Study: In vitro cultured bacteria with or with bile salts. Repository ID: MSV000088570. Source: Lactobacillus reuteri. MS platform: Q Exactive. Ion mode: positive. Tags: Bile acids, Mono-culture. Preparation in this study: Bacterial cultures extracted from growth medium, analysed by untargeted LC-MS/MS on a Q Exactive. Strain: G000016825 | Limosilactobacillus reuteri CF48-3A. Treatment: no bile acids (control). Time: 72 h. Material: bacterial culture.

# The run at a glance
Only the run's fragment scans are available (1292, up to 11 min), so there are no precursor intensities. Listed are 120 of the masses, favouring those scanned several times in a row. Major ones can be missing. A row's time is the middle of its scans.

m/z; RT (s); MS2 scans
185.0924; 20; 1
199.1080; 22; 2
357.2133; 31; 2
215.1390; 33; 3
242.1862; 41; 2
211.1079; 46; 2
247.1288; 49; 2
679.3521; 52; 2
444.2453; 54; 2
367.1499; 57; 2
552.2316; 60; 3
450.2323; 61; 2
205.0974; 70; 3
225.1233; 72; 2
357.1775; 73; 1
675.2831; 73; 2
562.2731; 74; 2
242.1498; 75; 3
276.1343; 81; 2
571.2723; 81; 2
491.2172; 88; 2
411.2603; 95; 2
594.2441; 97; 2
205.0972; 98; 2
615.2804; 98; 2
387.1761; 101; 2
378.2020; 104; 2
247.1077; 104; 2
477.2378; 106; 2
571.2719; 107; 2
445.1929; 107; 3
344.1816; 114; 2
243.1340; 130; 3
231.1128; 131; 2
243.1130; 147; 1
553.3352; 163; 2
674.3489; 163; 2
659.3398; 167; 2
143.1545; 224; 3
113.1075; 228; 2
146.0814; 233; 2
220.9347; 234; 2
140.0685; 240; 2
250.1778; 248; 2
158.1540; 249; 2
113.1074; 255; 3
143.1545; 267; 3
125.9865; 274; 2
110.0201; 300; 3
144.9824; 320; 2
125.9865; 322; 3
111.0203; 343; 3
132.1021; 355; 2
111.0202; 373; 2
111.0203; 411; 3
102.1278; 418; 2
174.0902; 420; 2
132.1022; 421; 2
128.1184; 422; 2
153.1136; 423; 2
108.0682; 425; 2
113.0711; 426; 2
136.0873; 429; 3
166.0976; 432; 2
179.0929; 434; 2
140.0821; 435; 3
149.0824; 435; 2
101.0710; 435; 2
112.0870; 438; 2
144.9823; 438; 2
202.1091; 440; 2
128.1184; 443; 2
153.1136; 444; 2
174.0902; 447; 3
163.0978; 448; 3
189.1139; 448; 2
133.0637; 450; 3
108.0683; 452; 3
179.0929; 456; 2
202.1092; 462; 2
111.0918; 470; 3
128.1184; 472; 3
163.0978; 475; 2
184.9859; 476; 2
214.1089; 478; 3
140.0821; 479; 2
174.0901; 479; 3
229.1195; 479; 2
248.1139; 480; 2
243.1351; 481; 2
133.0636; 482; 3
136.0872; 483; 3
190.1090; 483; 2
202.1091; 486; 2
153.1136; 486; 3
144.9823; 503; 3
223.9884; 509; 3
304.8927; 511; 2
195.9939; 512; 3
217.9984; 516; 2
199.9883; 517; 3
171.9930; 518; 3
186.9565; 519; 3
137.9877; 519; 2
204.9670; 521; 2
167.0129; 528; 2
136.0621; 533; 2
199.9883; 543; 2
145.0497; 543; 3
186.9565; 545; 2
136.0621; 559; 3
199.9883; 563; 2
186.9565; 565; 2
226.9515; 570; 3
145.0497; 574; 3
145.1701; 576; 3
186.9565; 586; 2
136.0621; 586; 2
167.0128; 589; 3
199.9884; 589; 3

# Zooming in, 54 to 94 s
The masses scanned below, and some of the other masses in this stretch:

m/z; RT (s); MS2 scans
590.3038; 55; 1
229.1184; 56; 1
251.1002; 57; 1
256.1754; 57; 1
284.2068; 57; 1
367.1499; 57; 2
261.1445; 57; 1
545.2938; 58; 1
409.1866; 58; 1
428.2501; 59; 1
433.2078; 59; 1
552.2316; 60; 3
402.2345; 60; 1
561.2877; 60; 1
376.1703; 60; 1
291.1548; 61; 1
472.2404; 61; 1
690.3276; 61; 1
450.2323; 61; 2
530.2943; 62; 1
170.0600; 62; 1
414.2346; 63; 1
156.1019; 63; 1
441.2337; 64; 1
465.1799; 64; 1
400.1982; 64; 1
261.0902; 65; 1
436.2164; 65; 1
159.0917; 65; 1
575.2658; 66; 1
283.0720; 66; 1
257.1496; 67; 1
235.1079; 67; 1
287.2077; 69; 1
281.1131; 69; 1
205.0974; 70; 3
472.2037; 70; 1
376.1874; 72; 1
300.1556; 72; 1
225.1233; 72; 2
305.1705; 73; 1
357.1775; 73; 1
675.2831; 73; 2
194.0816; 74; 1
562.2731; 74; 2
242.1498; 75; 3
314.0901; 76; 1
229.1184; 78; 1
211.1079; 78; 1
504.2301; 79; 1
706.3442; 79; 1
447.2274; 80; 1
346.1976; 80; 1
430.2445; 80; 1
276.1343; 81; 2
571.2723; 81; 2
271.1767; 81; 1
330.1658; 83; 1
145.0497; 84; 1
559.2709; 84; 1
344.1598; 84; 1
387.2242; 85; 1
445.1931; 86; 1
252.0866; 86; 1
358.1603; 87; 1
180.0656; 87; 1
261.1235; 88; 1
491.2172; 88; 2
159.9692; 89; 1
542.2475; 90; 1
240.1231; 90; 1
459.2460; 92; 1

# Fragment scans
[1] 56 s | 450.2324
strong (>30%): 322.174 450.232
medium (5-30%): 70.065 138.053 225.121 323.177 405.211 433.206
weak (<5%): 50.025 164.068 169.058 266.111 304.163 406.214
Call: C19H33N5NaO6+; most likely C19H33N5O6 as [M+Na]+. No structure assigned. Class: Polypeptides.
Annotated peaks:
450.232 = C19H33N5NaO6+ precursor
433.206 = C19H30N4NaO6+ loss of NH3
405.211 = C18H30N4NaO5+ loss of CH3NO
322.174 = C14H25N3NaO4+
304.163 = C14H23N3NaO3+
266.111 = C10H17N3NaO4+
225.121 = C9H18N2NaO3+
169.058 = C5H10N2NaO3+
164.068 = C7H11NNaO2+
138.053 = C5H9NNaO2+
70.065 = C4H8N+
Chance of each structure for C19H33N5O6 [M+Na]+:
CC(C)CC(NC(=O)C(C)N)C(=O)N1CCCC1C(=O)NC(CCC(N)=O)C(=O)O (in silico), p=0.14
CCC(C)C(NC(=O)C(C)N)C(=O)N1CCCC1C(=O)NC(CCC(N)=O)C(=O)O (in silico), p=0.05
other, p=0.81

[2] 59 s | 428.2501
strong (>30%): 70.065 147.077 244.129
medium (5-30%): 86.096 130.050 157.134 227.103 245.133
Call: Appears at about the same time as scan 1, and the two masses fit one molecule, C19H33N5O6, as [M+Na]+ there and [M+H]+ here. That would make the ion C19H34N5O6+.
Annotated peaks:
244.129 = C10H18N3O4+
227.103 = C10H15N2O4+
157.134 = C8H17N2O+
147.077 = C5H11N2O3+
130.050 = C5H8NO3+
86.096 = C5H12N+
70.065 = C4H8N+
Chance of each structure for C19H33N5O6 [M+H]+:
CCC(C)C(NC(=O)C(C)N)C(=O)N1CCCC1C(=O)NC(CCC(N)=O)C(=O)O (in silico), p=0.10
CC(C)CC(NC(=O)C(C)N)C(=O)N1CCCC1C(=O)NC(CCC(N)=O)C(=O)O (in silico), p=0.07
other, p=0.83

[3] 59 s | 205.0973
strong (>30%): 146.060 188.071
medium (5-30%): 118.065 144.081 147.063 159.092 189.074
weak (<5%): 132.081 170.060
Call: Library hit: Tryptophan; C11H12N2O2; [M+H]+; [nH]1cc(CC(N)C(=O)O)c2ccccc12. The isomer O=C(O)CNCc1c[nH]c2ccccc12 fits about as well.
Annotated peaks:
188.071 = C11H10NO2+ loss of NH3
170.060 = C11H8NO+ loss of H2O + NH3
159.092 = C10H11N2+ loss of CH2O2
146.060 = C9H8NO+ loss of C2H5NO
144.081 = C10H10N+ loss of CH3NO2
132.081 = C9H10N+ loss of C2H3NO2
118.065 = C8H8N+ loss of C3H5NO2

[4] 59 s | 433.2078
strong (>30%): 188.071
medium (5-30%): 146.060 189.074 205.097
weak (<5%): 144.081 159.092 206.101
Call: C21H29N4O6+; most likely C21H28N4O6 as [M+H]+. No structure assigned.
Annotated peaks:
205.097 = C11H13N2O2+
188.071 = C11H10NO2+
146.060 = C9H8NO+

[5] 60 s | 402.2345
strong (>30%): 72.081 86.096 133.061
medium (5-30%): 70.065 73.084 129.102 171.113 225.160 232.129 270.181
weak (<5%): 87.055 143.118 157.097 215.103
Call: C17H32N5O6+; most likely C17H31N5O6 as [M+H]+. No structure assigned. Class: Polypeptides.
Annotated peaks:
270.181 = C13H24N3O3+
232.129 = C9H18N3O4+
225.160 = C12H21N2O2+
171.113 = C8H15N2O2+
143.118 = C7H15N2O+
133.061 = C4H9N2O3+
129.102 = C6H13N2O+
86.096 = C5H12N+
72.081 = C4H10N+
70.065 = C4H8N+
Chance of each structure for C17H31N5O6 [M+H]+:
CCC(C)C(N)C(=O)NCC(=O)NC(C(=O)NC(CC(N)=O)C(=O)O)C(C)C (in silico), p=0.10
CC(C)CC(N)C(=O)NCC(=O)NC(C(=O)NC(CC(N)=O)C(=O)O)C(C)C (in silico), p=0.06
other, p=0.84

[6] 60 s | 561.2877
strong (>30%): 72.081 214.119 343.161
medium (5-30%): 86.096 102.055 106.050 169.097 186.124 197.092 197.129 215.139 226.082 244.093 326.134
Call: C23H41N6O10+; most likely C23H40N6O10 as [M+H]+. No structure assigned. Class: Carboxylic acids and derivatives.
Annotated peaks:
326.134 = C14H20N3O6+
244.093 = C9H14N3O5+
226.082 = C9H12N3O4+
215.139 = C10H19N2O3+
214.119 = C9H16N3O3+
197.129 = C10H17N2O2+
197.092 = C9H13N2O3+
186.124 = C8H16N3O2+
169.097 = C8H13N2O2+
106.050 = C3H8NO3+
102.055 = C4H8NO2+
86.096 = C5H12N+
72.081 = C4H10N+

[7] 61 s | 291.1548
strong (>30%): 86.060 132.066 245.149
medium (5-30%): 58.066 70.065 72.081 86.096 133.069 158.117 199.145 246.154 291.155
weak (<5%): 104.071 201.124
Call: C12H23N2O6+; most likely C12H22N2O6 as [M+H]+. No structure assigned. Class: Carboxylic acids and derivatives.
Annotated peaks:
291.155 = C12H23N2O6+ precursor
245.149 = C11H21N2O4+ loss of CH2O2
201.124 = C9H17N2O3+ loss of C3H6O3
199.145 = C10H19N2O2+ loss of C2H4O4
158.117 = C8H16NO2+
132.066 = C5H10NO3+
104.071 = C4H10NO2+
86.096 = C5H12N+
86.060 = C4H8NO+
72.081 = C4H10N+
70.065 = C4H8N+
58.066 = C3H8N+

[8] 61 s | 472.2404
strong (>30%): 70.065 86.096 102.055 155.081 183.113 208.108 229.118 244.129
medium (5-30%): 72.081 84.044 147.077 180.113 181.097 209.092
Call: C20H34N5O8+; most likely C20H33N5O8 as [M+H]+. No structure assigned.
Annotated peaks:
244.129 = C10H18N3O4+
229.118 = C10H17N2O4+
209.092 = C10H13N2O3+
208.108 = C10H14N3O2+
183.113 = C9H15N2O2+
181.097 = C9H13N2O2+
180.113 = C9H14N3O+
155.081 = C7H11N2O2+
147.077 = C5H11N2O3+
102.055 = C4H8NO2+
86.096 = C5H12N+
84.044 = C4H6NO+
72.081 = C4H10N+
70.065 = C4H8N+

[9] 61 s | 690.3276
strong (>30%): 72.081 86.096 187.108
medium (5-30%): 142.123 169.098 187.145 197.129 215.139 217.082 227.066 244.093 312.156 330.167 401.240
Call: C28H48N7O13+; most likely C28H47N7O13 as [M+H]+. No structure assigned.
Annotated peaks:
401.240 = C18H33N4O6+
312.156 = C14H22N3O5+
244.093 = C9H14N3O5+
227.066 = C9H11N2O5+
215.139 = C10H19N2O3+
197.129 = C10H17N2O2+
187.145 = C9H19N2O2+
187.108 = C8H15N2O3+
169.098 = C8H13N2O2+
142.123 = C8H16NO+
86.096 = C5H12N+
72.081 = C4H10N+

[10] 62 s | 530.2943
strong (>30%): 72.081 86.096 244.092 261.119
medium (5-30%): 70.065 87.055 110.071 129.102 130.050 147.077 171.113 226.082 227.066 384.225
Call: Tentatively CCC(C)C(N)C(=O)NCC(=O)NC(C(=O)NC(CC(N)=O)C(=O)NC(CCC(N)=O)C(=O)O)C(C)C or a related isomer (C22H39N7O8, [M+H]+). Class: Polypeptides.
Annotated peaks:
384.225 = C17H30N5O5+
261.119 = C9H17N4O5+
244.092 = C9H14N3O5+
227.066 = C9H11N2O5+
226.082 = C9H12N3O4+
171.113 = C8H15N2O2+
147.077 = C5H11N2O3+
130.050 = C5H8NO3+
129.102 = C6H13N2O+
110.071 = C5H8N3+
87.055 = C3H7N2O+
86.096 = C5H12N+
72.081 = C4H10N+
70.065 = C4H8N+
Chance of each structure for C22H39N7O8 [M+H]+:
CCC(C)C(N)C(=O)NCC(=O)NC(C(=O)NC(CC(N)=O)C(=O)NC(CCC(N)=O)C(=O)O)C(C)C, p=0.31
other, p=0.69

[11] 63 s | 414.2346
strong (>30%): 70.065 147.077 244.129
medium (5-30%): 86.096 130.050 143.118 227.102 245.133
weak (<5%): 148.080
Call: C18H32N5O6+; most likely C18H31N5O6 as [M+H]+. No structure assigned. Class: Polypeptides.
Annotated peaks:
244.129 = C10H18N3O4+
227.102 = C10H15N2O4+
147.077 = C5H11N2O3+
143.118 = C7H15N2O+
130.050 = C5H8NO3+
86.096 = C5H12N+
70.065 = C4H8N+
Chance of each structure for C18H31N5O6 [M+H]+:
CC(C)CC(NC(=O)CN)C(=O)N1CCCC1C(=O)NC(CCC(N)=O)C(=O)O (in silico), p=0.06
CCC(C)C(NC(=O)CN)C(=O)N1CCCC1C(=O)NC(CCC(N)=O)C(=O)O (in silico), p=0.05
other, p=0.89

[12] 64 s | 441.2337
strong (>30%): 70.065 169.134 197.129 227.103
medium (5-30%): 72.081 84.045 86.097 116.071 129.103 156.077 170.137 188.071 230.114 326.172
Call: C20H33N4O7+; most likely C20H32N4O7 as [M+H]+. No structure assigned. Class: Polypeptides.
Annotated peaks:
326.172 = C15H24N3O5+
230.114 = C9H16N3O4+
227.103 = C10H15N2O4+
197.129 = C10H17N2O2+
188.071 = C11H10NO2+
169.134 = C9H17N2O+
156.077 = C6H10N3O2+
129.103 = C6H13N2O+
116.071 = C5H10NO2+
86.097 = C5H12N+
84.045 = C4H6NO+
72.081 = C4H10N+
70.065 = C4H8N+
Chance of each structure for C20H32N4O7 [M+H]+:
CC(C)C(NC(=O)C1CCCN1)C(=O)NC(CCC(=O)O)C(=O)N1CCCC1C(=O)O (in silico), p=0.22
other, p=0.78

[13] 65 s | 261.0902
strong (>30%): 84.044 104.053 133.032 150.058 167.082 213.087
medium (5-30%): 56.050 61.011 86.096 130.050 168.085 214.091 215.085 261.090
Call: Neutral formula C10H16N2O4S ([M+H]+); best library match PyroGlu-Met, SMILES CSCCC(NC(=O)C1CCC(=O)N1)C(=O)O.
Annotated peaks:
261.090 = C10H17N2O4S+ precursor
215.085 = C9H15N2O2S+ loss of CH2O2
213.087 = C9H13N2O4+ loss of CH4S
167.082 = C8H11N2O2+ loss of C2H6O2S
150.058 = C5H12NO2S+ from *NC(CCSC)C(=O)O
133.032 = C5H9O2S+ from *C(CCSC)C(=O)O
130.050 = C5H8NO3+
104.053 = C4H10NS+
86.096 = C5H12N+
84.044 = C4H6NO+ from *C1CCC(=O)N1

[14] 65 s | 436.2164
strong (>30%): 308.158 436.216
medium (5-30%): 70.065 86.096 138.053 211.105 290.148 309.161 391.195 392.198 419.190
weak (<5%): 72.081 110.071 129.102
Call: Appears at about the same time as scan 11, and the two masses fit one molecule, C18H31N5O6, as [M+H]+ there and [M+Na]+ here. The ion is then C18H31N5NaO6+.
Annotated peaks:
436.216 = C18H31N5NaO6+ precursor
419.190 = C18H28N4NaO6+ loss of NH3
391.195 = C17H28N4NaO5+ loss of CH3NO
308.158 = C13H23N3NaO4+
290.148 = C13H21N3NaO3+
211.105 = C8H16N2NaO3+
138.053 = C5H9NNaO2+
129.102 = C6H13N2O+
110.071 = C5H8N3+
86.096 = C5H12N+
72.081 = C4H10N+
70.065 = C4H8N+

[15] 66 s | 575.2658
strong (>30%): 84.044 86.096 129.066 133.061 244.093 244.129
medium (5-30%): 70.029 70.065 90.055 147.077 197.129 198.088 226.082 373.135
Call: C23H39N6O11+; most likely C23H38N6O11 as [M+H]+. No structure assigned.
Annotated peaks:
373.135 = C14H21N4O8+
244.129 = C10H18N3O4+
244.093 = C9H14N3O5+
226.082 = C9H12N3O4+
198.088 = C8H12N3O3+
197.129 = C10H17N2O2+
147.077 = C5H11N2O3+
133.061 = C4H9N2O3+
129.066 = C5H9N2O2+
90.055 = C3H8NO2+
86.096 = C5H12N+
84.044 = C4H6NO+
70.065 = C4H8N+
70.029 = C3H4NO+

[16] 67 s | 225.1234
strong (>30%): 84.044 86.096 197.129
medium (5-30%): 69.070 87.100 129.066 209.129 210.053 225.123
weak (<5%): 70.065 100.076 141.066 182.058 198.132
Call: Ion formula C11H17N2O3+; adduct and structure open.
Annotated peaks:
225.123 = C11H17N2O3+ precursor
197.129 = C10H17N2O2+ loss of CO
141.066 = C6H9N2O2+ loss of C5H8O
129.066 = C5H9N2O2+ loss of C6H8O
86.096 = C5H12N+
84.044 = C4H6NO+
70.065 = C4H8N+
69.070 = C5H9+

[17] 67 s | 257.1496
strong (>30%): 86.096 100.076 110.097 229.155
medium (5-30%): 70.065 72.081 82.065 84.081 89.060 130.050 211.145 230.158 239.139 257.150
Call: Ion formula C12H21N2O4+; adduct and structure open.
Annotated peaks:
257.150 = C12H21N2O4+ precursor
239.139 = C12H19N2O3+ loss of H2O
229.155 = C11H21N2O3+ loss of CO
211.145 = C11H19N2O2+ loss of CH2O2
130.050 = C5H8NO3+
110.097 = C7H12N+
100.076 = C5H10NO+
89.060 = C4H9O2+
86.096 = C5H12N+
84.081 = C5H10N+
82.065 = C5H8N+
72.081 = C4H10N+
70.065 = C4H8N+

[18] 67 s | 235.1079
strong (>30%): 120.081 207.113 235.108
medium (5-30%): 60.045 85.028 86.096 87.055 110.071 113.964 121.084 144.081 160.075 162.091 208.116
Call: Ion formula C12H15N2O3+; adduct and structure open. Class: Carboxylic acids and derivatives.
Annotated peaks:
235.108 = C12H15N2O3+ precursor
207.113 = C11H15N2O2+ loss of CO
162.091 = C10H12NO+ loss of C2H3NO2
160.075 = C10H10NO+ loss of C2H5NO2
144.081 = C10H10N+ loss of C2H5NO3
120.081 = C8H10N+
87.055 = C3H7N2O+
85.028 = C4H5O2+
60.045 = C2H6NO+

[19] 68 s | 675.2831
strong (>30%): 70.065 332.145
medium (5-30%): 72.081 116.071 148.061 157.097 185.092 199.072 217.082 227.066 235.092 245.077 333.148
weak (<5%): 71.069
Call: Ion formula C27H43N6O14+; adduct and structure open.
Annotated peaks:
332.145 = C13H22N3O7+
245.077 = C9H13N2O6+
235.092 = C8H15N2O6+
227.066 = C9H11N2O5+
217.082 = C8H13N2O5+
199.072 = C8H11N2O4+
185.092 = C8H13N2O3+
157.097 = C7H13N2O2+
148.061 = C5H10NO4+
116.071 = C5H10NO2+
72.081 = C4H10N+
70.065 = C4H8N+

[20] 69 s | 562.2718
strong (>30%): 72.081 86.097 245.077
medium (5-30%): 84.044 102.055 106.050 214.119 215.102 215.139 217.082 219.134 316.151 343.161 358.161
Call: C23H40N5O11+; most likely C23H39N5O11 as [M+H]+. No structure assigned.
Annotated peaks:
358.161 = C15H24N3O7+
343.161 = C14H23N4O6+
316.151 = C13H22N3O6+
245.077 = C9H13N2O6+
219.134 = C9H19N2O4+
217.082 = C8H13N2O5+
215.139 = C10H19N2O3+
215.102 = C9H15N2O4+
214.119 = C9H16N3O3+
106.050 = C3H8NO3+
102.055 = C4H8NO2+
86.097 = C5H12N+
84.044 = C4H6NO+
72.081 = C4H10N+
Chance of each structure for C23H39N5O11 [M+H]+:
CC(C)CC(NC(=O)C(CCC(=O)O)NC(=O)C(CC(=O)O)NC(=O)C(N)C(C)C)C(=O)NC(CO)C(=O)O (in silico), p=0.08
CCC(C)C(NC(=O)C(CCC(=O)O)NC(=O)C(CC(=O)O)NC(=O)C(N)C(C)C)C(=O)NC(CO)C(=O)O (in silico), p=0.04
other, p=0.88

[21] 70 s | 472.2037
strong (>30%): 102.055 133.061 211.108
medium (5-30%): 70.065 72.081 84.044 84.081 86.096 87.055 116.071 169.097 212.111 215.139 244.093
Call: C19H30N5O9+; most likely C19H29N5O9 as [M+H]+. No structure assigned. Class: Carboxylic acids and derivatives.
Annotated peaks:
244.093 = C9H14N3O5+
215.139 = C10H19N2O3+
211.108 = C10H15N2O3+
169.097 = C8H13N2O2+
133.061 = C4H9N2O3+
116.071 = C5H10NO2+
102.055 = C4H8NO2+
87.055 = C3H7N2O+
86.096 = C5H12N+
84.081 = C5H10N+
84.044 = C4H6NO+
72.081 = C4H10N+
70.065 = C4H8N+

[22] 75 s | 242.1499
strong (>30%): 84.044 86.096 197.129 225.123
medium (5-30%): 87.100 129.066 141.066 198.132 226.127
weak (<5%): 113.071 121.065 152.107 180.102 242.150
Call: Tentatively CC(C)CC1NC(=O)C(CCC(N)=O)NC1=O or a related isomer (C11H19N3O3, [M+H]+). Class: Carboxylic acids and derivatives.
Annotated peaks:
242.150 = C11H20N3O3+ precursor
225.123 = C11H17N2O3+ loss of NH3
197.129 = C10H17N2O2+ loss of CH3NO
141.066 = C6H9N2O2+
129.066 = C5H9N2O2+
86.096 = C5H12N+
84.044 = C4H6NO+

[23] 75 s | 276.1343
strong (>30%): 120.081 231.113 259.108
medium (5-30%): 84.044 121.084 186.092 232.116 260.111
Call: Ion formula C14H18N3O3+; adduct and structure open. Class: Carboxylic acids and derivatives.
Annotated peaks:
259.108 = C14H15N2O3+ loss of NH3
231.113 = C13H15N2O2+ loss of CH3NO
186.092 = C12H12NO+ loss of C2H6N2O2
120.081 = C8H10N+
84.044 = C4H6NO+

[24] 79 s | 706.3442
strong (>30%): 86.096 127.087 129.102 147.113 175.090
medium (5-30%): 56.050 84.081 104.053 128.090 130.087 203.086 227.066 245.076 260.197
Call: C29H52N7O11S+; most likely C29H51N7O11S as [M+H]+. No structure assigned. Class: Polypeptides.
Annotated peaks:
260.197 = C12H26N3O3+
245.076 = C9H13N2O6+
227.066 = C9H11N2O5+
175.090 = C7H15N2OS+
147.113 = C6H15N2O2+
130.087 = C6H12NO2+
129.102 = C6H13N2O+
127.087 = C6H11N2O+
104.053 = C4H10NS+
86.096 = C5H12N+
84.081 = C5H10N+
56.050 = C3H6N+

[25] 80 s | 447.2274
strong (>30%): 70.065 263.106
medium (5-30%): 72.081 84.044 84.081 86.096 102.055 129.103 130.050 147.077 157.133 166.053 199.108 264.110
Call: C19H35N4O6S+; most likely C19H34N4O6S as [M+H]+. No structure assigned. Class: Polypeptides.
Annotated peaks:
263.106 = C10H19N2O4S+
199.108 = C9H15N2O3+
166.053 = C5H12NO3S+
157.133 = C8H17N2O+
147.077 = C5H11N2O3+
130.050 = C5H8NO3+
129.103 = C6H13N2O+
102.055 = C4H8NO2+
86.096 = C5H12N+
84.081 = C5H10N+
84.044 = C4H6NO+
72.081 = C4H10N+
70.065 = C4H8N+

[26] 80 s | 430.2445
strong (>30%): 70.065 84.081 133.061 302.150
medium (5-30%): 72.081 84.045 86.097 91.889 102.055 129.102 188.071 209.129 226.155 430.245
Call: Tentatively NCCCCC(N)C(=O)N1CCCC1C(=O)NC(Cc1c[nH]c2ccccc12)C(=O)O or a related isomer (C22H31N5O4, [M+H]+).
Annotated peaks:
430.245 = C22H32N5O4+ precursor
302.150 = C16H20N3O3+
226.155 = C11H20N3O2+
209.129 = C11H17N2O2+
188.071 = C11H10NO2+
133.061 = C4H9N2O3+
129.102 = C6H13N2O+
102.055 = C4H8NO2+
86.097 = C5H12N+
84.081 = C5H10N+
84.045 = C4H6NO+
72.081 = C4H10N+
70.065 = C4H8N+

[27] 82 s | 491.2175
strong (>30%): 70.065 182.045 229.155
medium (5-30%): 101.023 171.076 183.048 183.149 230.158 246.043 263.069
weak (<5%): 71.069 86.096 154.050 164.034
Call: Ion formula C20H35N4O8S+; adduct and structure open. Class: Polypeptides.
Annotated peaks:
246.043 = C9H12NO5S+
229.155 = C11H21N2O3+
183.149 = C10H19N2O+
182.045 = C8H8NO4+
171.076 = C7H11N2O3+
164.034 = C8H6NO3+
101.023 = C4H5O3+
70.065 = C4H8N+

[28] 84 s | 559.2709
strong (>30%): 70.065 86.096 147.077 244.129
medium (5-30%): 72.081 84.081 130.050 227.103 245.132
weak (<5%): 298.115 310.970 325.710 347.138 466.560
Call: C23H39N6O10+; most likely C23H38N6O10 as [M+H]+. No structure assigned. Class: Polypeptides.
Annotated peaks:
298.115 = C11H16N5O5+
244.129 = C10H18N3O4+
227.103 = C10H15N2O4+
147.077 = C5H11N2O3+
130.050 = C5H8NO3+
86.096 = C5H12N+
84.081 = C5H10N+
72.081 = C4H10N+
70.065 = C4H8N+

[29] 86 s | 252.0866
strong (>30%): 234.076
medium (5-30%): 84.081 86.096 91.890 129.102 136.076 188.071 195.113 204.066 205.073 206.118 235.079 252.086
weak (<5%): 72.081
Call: C12H14NO5+; most likely C12H13NO5 as [M+H]+. No structure assigned.
Annotated peaks:
252.086 = C12H14NO5+ precursor
234.076 = C12H12NO4+ loss of H2O
204.066 = C11H10NO3+ loss of CH4O2
188.071 = C11H10NO2+ loss of CH2O2 + H2O
136.076 = C8H10NO+
84.081 = C5H10N+
72.081 = C4H10N+
Chance of each structure for C12H13NO5 [M+H]+:
2,3-bis(hydroxymethyl)-5-methoxy-1-methylindole-4,7-dione, COC1=CC(=O)c2c(c(CO)c(CO)n2C)C1=O, p=0.10
2-(1,3-benzoxazol-2-yl)-5-(hydroxymethyl)oxolane-3,4-diol, OCC1OC(c2nc3ccccc3o2)C(O)C1O, p=0.04
other, p=0.86

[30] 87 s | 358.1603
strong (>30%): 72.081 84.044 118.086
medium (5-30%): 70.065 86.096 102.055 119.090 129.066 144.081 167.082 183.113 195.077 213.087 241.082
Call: Ion formula C15H24N3O7+; adduct and structure open.
Annotated peaks:
241.082 = C10H13N2O5+
213.087 = C9H13N2O4+
195.077 = C9H11N2O3+
183.113 = C9H15N2O2+
167.082 = C8H11N2O2+
144.081 = C10H10N+
129.066 = C5H9N2O2+
118.086 = C5H12NO2+
102.055 = C4H8NO2+
86.096 = C5H12N+
84.044 = C4H6NO+
72.081 = C4H10N+
70.065 = C4H8N+

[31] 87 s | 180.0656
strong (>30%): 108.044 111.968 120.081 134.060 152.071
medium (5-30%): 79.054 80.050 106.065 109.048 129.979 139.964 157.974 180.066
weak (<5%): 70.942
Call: Ion formula C9H10NO3+; adduct and structure open.
Annotated peaks:
180.066 = C9H10NO3+ precursor
152.071 = C8H10NO2+ loss of CO
134.060 = C8H8NO+ loss of CH2O2
108.044 = C6H6NO+ loss of C3H4O2
106.065 = C7H8N+ loss of C2H2O3
80.050 = C5H6N+
79.054 = C6H7+
Chance of each structure:
2-[2-formyl-5-(hydroxymethyl)pyrrol-1-yl]propanoic acid, CC(C(=O)O)n1c(C=O)ccc1CO as [M+H-H2O]+ (in silico), p=0.12
CC1C(=O)OCc2ccc(C=O)n21 as [M+H]+, p=0.08
other, p=0.80

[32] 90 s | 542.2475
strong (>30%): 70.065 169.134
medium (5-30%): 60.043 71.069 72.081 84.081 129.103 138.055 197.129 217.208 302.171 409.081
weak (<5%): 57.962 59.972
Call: C23H36N5O10+; most likely C23H35N5O10 as [M+H]+. No structure assigned.
Annotated peaks:
302.171 = C13H24N3O5+
197.129 = C10H17N2O2+
169.134 = C9H17N2O+
138.055 = C7H8NO2+
129.103 = C6H13N2O+
84.081 = C5H10N+
72.081 = C4H10N+
70.065 = C4H8N+
Chance of each structure for C23H35N5O10 [M+H]+:
CC(C)C(NC(=O)C1CCCN1C(=O)C(CCC(=O)O)NC(=O)C1CCC(=O)N1)C(=O)NC(CO)C(=O)O (in silico), p=0.19
other, p=0.81

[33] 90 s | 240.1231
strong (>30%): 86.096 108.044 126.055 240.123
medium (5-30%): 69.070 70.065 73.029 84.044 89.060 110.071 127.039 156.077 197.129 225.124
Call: Ion formula C12H18NO4+; adduct and structure open.
Annotated peaks:
240.123 = C12H18NO4+ precursor
127.039 = C6H7O3+
126.055 = C6H8NO2+
108.044 = C6H6NO+
89.060 = C4H9O2+
86.096 = C5H12N+
84.044 = C4H6NO+
73.029 = C3H5O2+
70.065 = C4H8N+
69.070 = C5H9+

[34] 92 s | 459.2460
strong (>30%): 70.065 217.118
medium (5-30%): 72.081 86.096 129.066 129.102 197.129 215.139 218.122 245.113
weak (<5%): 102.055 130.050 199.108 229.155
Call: C20H35N4O8+; most likely C20H34N4O8 as [M+H]+. No structure assigned. Class: Polypeptides.
Annotated peaks:
245.113 = C10H17N2O5+
229.155 = C11H21N2O3+
217.118 = C9H17N2O4+
215.139 = C10H19N2O3+
199.108 = C9H15N2O3+
197.129 = C10H17N2O2+
130.050 = C5H8NO3+
129.102 = C6H13N2O+
129.066 = C5H9N2O2+
102.055 = C4H8NO2+
86.096 = C5H12N+
72.081 = C4H10N+
70.065 = C4H8N+
Chance of each structure for C20H34N4O8 [M+H]+:
CCC(C)C(NC(=O)C(N)CCC(=O)O)C(=O)N1CCCC1C(=O)NC(C(=O)O)C(C)O (in silico), p=0.16
other, p=0.84

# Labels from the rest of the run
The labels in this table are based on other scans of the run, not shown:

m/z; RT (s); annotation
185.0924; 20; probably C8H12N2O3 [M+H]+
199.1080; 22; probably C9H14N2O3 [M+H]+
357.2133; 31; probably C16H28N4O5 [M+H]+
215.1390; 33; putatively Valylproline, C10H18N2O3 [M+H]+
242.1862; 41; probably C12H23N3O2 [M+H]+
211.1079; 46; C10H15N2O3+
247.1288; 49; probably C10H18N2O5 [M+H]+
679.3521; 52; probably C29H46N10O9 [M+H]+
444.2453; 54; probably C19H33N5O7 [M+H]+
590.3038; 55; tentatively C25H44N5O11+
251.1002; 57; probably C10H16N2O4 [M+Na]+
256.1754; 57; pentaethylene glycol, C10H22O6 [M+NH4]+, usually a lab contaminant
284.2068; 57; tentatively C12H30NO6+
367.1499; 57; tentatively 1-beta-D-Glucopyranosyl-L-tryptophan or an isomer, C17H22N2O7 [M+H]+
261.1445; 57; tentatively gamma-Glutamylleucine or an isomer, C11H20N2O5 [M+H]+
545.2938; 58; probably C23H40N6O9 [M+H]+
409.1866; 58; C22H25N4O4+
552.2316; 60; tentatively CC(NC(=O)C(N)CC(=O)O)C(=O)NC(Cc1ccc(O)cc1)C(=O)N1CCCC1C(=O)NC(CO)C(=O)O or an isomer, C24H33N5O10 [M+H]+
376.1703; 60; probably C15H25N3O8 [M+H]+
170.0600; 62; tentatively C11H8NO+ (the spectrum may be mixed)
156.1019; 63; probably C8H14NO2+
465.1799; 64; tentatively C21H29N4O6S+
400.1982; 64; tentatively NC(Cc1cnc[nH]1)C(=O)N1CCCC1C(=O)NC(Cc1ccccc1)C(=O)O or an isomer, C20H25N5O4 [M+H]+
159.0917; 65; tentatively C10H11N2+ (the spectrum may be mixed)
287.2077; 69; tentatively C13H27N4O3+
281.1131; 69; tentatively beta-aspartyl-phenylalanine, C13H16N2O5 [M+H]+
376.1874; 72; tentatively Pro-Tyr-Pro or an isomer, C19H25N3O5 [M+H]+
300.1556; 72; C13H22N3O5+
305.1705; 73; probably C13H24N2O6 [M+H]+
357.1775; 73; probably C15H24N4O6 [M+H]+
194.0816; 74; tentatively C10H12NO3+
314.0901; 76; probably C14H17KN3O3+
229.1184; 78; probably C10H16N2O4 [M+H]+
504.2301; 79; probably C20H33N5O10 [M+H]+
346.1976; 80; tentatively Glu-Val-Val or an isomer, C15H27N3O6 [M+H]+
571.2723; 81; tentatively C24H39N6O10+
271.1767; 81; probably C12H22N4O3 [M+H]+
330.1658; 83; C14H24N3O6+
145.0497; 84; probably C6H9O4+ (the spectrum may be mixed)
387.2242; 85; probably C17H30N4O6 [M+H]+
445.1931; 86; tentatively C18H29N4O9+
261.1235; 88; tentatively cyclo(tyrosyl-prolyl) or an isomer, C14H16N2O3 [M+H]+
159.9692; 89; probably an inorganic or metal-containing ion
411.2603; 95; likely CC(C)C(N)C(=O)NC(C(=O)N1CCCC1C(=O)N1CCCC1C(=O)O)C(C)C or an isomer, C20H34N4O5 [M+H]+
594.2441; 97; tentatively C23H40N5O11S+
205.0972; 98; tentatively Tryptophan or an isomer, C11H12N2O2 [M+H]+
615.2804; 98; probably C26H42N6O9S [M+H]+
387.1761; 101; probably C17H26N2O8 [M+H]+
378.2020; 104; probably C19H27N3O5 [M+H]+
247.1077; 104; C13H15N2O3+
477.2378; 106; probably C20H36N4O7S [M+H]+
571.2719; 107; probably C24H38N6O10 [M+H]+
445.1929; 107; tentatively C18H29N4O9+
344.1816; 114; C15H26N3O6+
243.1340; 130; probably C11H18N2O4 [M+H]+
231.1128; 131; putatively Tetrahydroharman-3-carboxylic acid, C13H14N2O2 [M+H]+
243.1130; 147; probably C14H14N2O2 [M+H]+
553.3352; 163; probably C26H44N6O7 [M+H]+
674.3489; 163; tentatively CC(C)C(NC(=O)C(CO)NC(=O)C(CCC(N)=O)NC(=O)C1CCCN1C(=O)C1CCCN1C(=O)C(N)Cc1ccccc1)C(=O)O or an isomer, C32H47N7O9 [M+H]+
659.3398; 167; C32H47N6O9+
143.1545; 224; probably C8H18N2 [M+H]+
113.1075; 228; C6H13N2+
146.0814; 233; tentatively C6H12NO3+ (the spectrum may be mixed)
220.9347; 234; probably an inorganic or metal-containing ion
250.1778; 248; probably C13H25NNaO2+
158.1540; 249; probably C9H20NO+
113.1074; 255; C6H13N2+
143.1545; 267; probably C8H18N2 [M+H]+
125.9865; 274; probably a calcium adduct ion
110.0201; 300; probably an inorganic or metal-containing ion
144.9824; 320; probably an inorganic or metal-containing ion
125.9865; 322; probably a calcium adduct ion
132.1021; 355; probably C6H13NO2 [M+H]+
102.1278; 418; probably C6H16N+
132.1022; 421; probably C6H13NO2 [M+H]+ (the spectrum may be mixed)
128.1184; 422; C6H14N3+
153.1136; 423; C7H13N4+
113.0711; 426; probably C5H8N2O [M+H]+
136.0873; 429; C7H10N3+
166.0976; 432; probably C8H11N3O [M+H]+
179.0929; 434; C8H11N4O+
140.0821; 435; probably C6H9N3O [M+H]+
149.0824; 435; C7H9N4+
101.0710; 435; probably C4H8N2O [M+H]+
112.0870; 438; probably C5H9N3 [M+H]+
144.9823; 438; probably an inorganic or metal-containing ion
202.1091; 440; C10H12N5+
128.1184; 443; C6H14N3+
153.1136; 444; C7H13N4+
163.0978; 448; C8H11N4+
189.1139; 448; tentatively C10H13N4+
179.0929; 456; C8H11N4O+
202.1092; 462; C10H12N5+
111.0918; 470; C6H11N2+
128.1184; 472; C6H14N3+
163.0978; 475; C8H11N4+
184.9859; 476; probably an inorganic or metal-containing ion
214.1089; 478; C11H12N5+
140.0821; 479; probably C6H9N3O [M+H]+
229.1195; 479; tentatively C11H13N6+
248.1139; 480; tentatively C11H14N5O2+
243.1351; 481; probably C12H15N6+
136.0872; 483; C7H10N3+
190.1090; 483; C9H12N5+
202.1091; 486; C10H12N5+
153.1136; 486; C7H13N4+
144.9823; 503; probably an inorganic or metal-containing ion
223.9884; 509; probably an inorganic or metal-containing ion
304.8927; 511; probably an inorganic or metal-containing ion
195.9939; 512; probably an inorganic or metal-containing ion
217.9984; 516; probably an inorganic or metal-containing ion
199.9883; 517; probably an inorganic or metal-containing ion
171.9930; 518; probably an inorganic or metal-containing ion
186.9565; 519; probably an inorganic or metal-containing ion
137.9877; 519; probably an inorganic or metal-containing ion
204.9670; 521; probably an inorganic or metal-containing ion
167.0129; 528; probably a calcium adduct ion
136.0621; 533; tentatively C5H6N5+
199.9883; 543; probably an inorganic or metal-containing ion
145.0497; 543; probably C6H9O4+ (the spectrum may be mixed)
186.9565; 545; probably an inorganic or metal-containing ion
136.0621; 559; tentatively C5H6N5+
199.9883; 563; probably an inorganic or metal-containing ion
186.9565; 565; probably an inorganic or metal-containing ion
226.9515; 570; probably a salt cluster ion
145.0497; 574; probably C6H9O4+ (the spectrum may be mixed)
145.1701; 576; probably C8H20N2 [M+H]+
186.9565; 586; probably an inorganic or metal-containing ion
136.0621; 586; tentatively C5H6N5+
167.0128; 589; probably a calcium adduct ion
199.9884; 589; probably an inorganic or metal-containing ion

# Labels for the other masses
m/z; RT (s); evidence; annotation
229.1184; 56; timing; probably [M+H]+ of the molecule that gives 251.1002 (C10H16N2O4)
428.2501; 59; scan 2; probably C19H33N5O6 [M+H]+
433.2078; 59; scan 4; probably C21H28N4O6 [M+H]+
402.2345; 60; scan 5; probably C17H31N5O6 [M+H]+
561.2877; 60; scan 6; probably C23H40N6O10 [M+H]+
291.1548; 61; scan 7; probably C12H22N2O6 [M+H]+
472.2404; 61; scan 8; probably C20H33N5O8 [M+H]+
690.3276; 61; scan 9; probably C28H47N7O13 [M+H]+
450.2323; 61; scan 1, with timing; probably [M+Na]+ of the molecule that gives 428.2501 (C19H33N5O6)
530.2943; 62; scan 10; tentatively CCC(C)C(N)C(=O)NCC(=O)NC(C(=O)NC(CC(N)=O)C(=O)NC(CCC(N)=O)C(=O)O)C(C)C or an isomer, C22H39N7O8 [M+H]+
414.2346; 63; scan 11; probably C18H31N5O6 [M+H]+
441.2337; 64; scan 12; probably C20H32N4O7 [M+H]+
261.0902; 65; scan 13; putatively PyroGlu-Met, C10H16N2O4S [M+H]+
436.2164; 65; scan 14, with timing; probably [M+Na]+ of the molecule that gives 414.2346 (C18H31N5O6)
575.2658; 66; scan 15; probably C23H38N6O11 [M+H]+
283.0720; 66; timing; probably [M+Na]+ of the molecule that gives 261.0902 (putatively PyroGlu-Met)
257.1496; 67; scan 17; C12H21N2O4+
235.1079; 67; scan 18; C12H15N2O3+
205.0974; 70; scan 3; putatively Tryptophan or an isomer, C11H12N2O2 [M+H]+
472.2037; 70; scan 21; probably C19H29N5O9 [M+H]+
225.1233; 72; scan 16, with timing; probably [M+H-NH3]+ of the molecule that gives 242.1498 (tentatively CC(C)CC1NC(=O)C(CCC(N)=O)NC1=O or an isomer)
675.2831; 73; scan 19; C27H43N6O14+
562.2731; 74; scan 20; probably C23H39N5O11 [M+H]+
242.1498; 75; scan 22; tentatively CC(C)CC1NC(=O)C(CCC(N)=O)NC1=O or an isomer, C11H19N3O3 [M+H]+
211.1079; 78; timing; probably [M+H-H2O]+ of the molecule that gives 229.1184 (C10H16N2O4)
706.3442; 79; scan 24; probably C29H51N7O11S [M+H]+
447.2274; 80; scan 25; probably C19H34N4O6S [M+H]+
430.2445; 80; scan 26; tentatively NCCCCC(N)C(=O)N1CCCC1C(=O)NC(Cc1c[nH]c2ccccc12)C(=O)O or an isomer, C22H31N5O4 [M+H]+
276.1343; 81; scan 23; C14H18N3O3+
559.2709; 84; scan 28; probably C23H38N6O10 [M+H]+
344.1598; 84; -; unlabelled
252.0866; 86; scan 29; probably C12H13NO5 [M+H]+
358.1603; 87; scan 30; C15H24N3O7+
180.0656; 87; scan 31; C9H10NO3+
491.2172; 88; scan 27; C20H35N4O8S+
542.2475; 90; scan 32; probably C23H35N5O10 [M+H]+
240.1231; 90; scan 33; C12H18NO4+
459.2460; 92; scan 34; probably C20H34N4O8 [M+H]+
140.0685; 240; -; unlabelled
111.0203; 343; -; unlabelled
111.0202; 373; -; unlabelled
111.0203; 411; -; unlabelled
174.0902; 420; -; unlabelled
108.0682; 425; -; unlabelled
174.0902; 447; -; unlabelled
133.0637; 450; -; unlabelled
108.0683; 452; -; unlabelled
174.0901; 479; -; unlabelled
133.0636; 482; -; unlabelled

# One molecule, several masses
- At 57 s, 2 masses probably come from one molecule, C10H16N2O4: 251.1002 [M+Na]+ and 229.1184 [M+H]+.
- At 59 s, 2 masses probably come from one molecule, C19H33N5O6: 428.2501 [M+H]+ and 450.2323 [M+Na]+.
- At 63 s, 2 masses probably come from one molecule, C18H31N5O6: 414.2346 [M+H]+ and 436.2164 [M+Na]+.
- At 65 s, 2 masses probably come from one molecule, putatively PyroGlu-Met (C10H16N2O4S): 261.0902 [M+H]+ and 283.0720 [M+Na]+.
- At 75 s, 2 masses probably come from one molecule, tentatively CC(C)CC1NC(=O)C(CCC(N)=O)NC1=O or an isomer (C11H19N3O3): 242.1498 [M+H]+ and 225.1233 [M+H-NH3]+.
- At 78 s, 2 masses probably come from one molecule, C10H16N2O4: 229.1184 [M+H]+ and 211.1079 [M+H-H2O]+.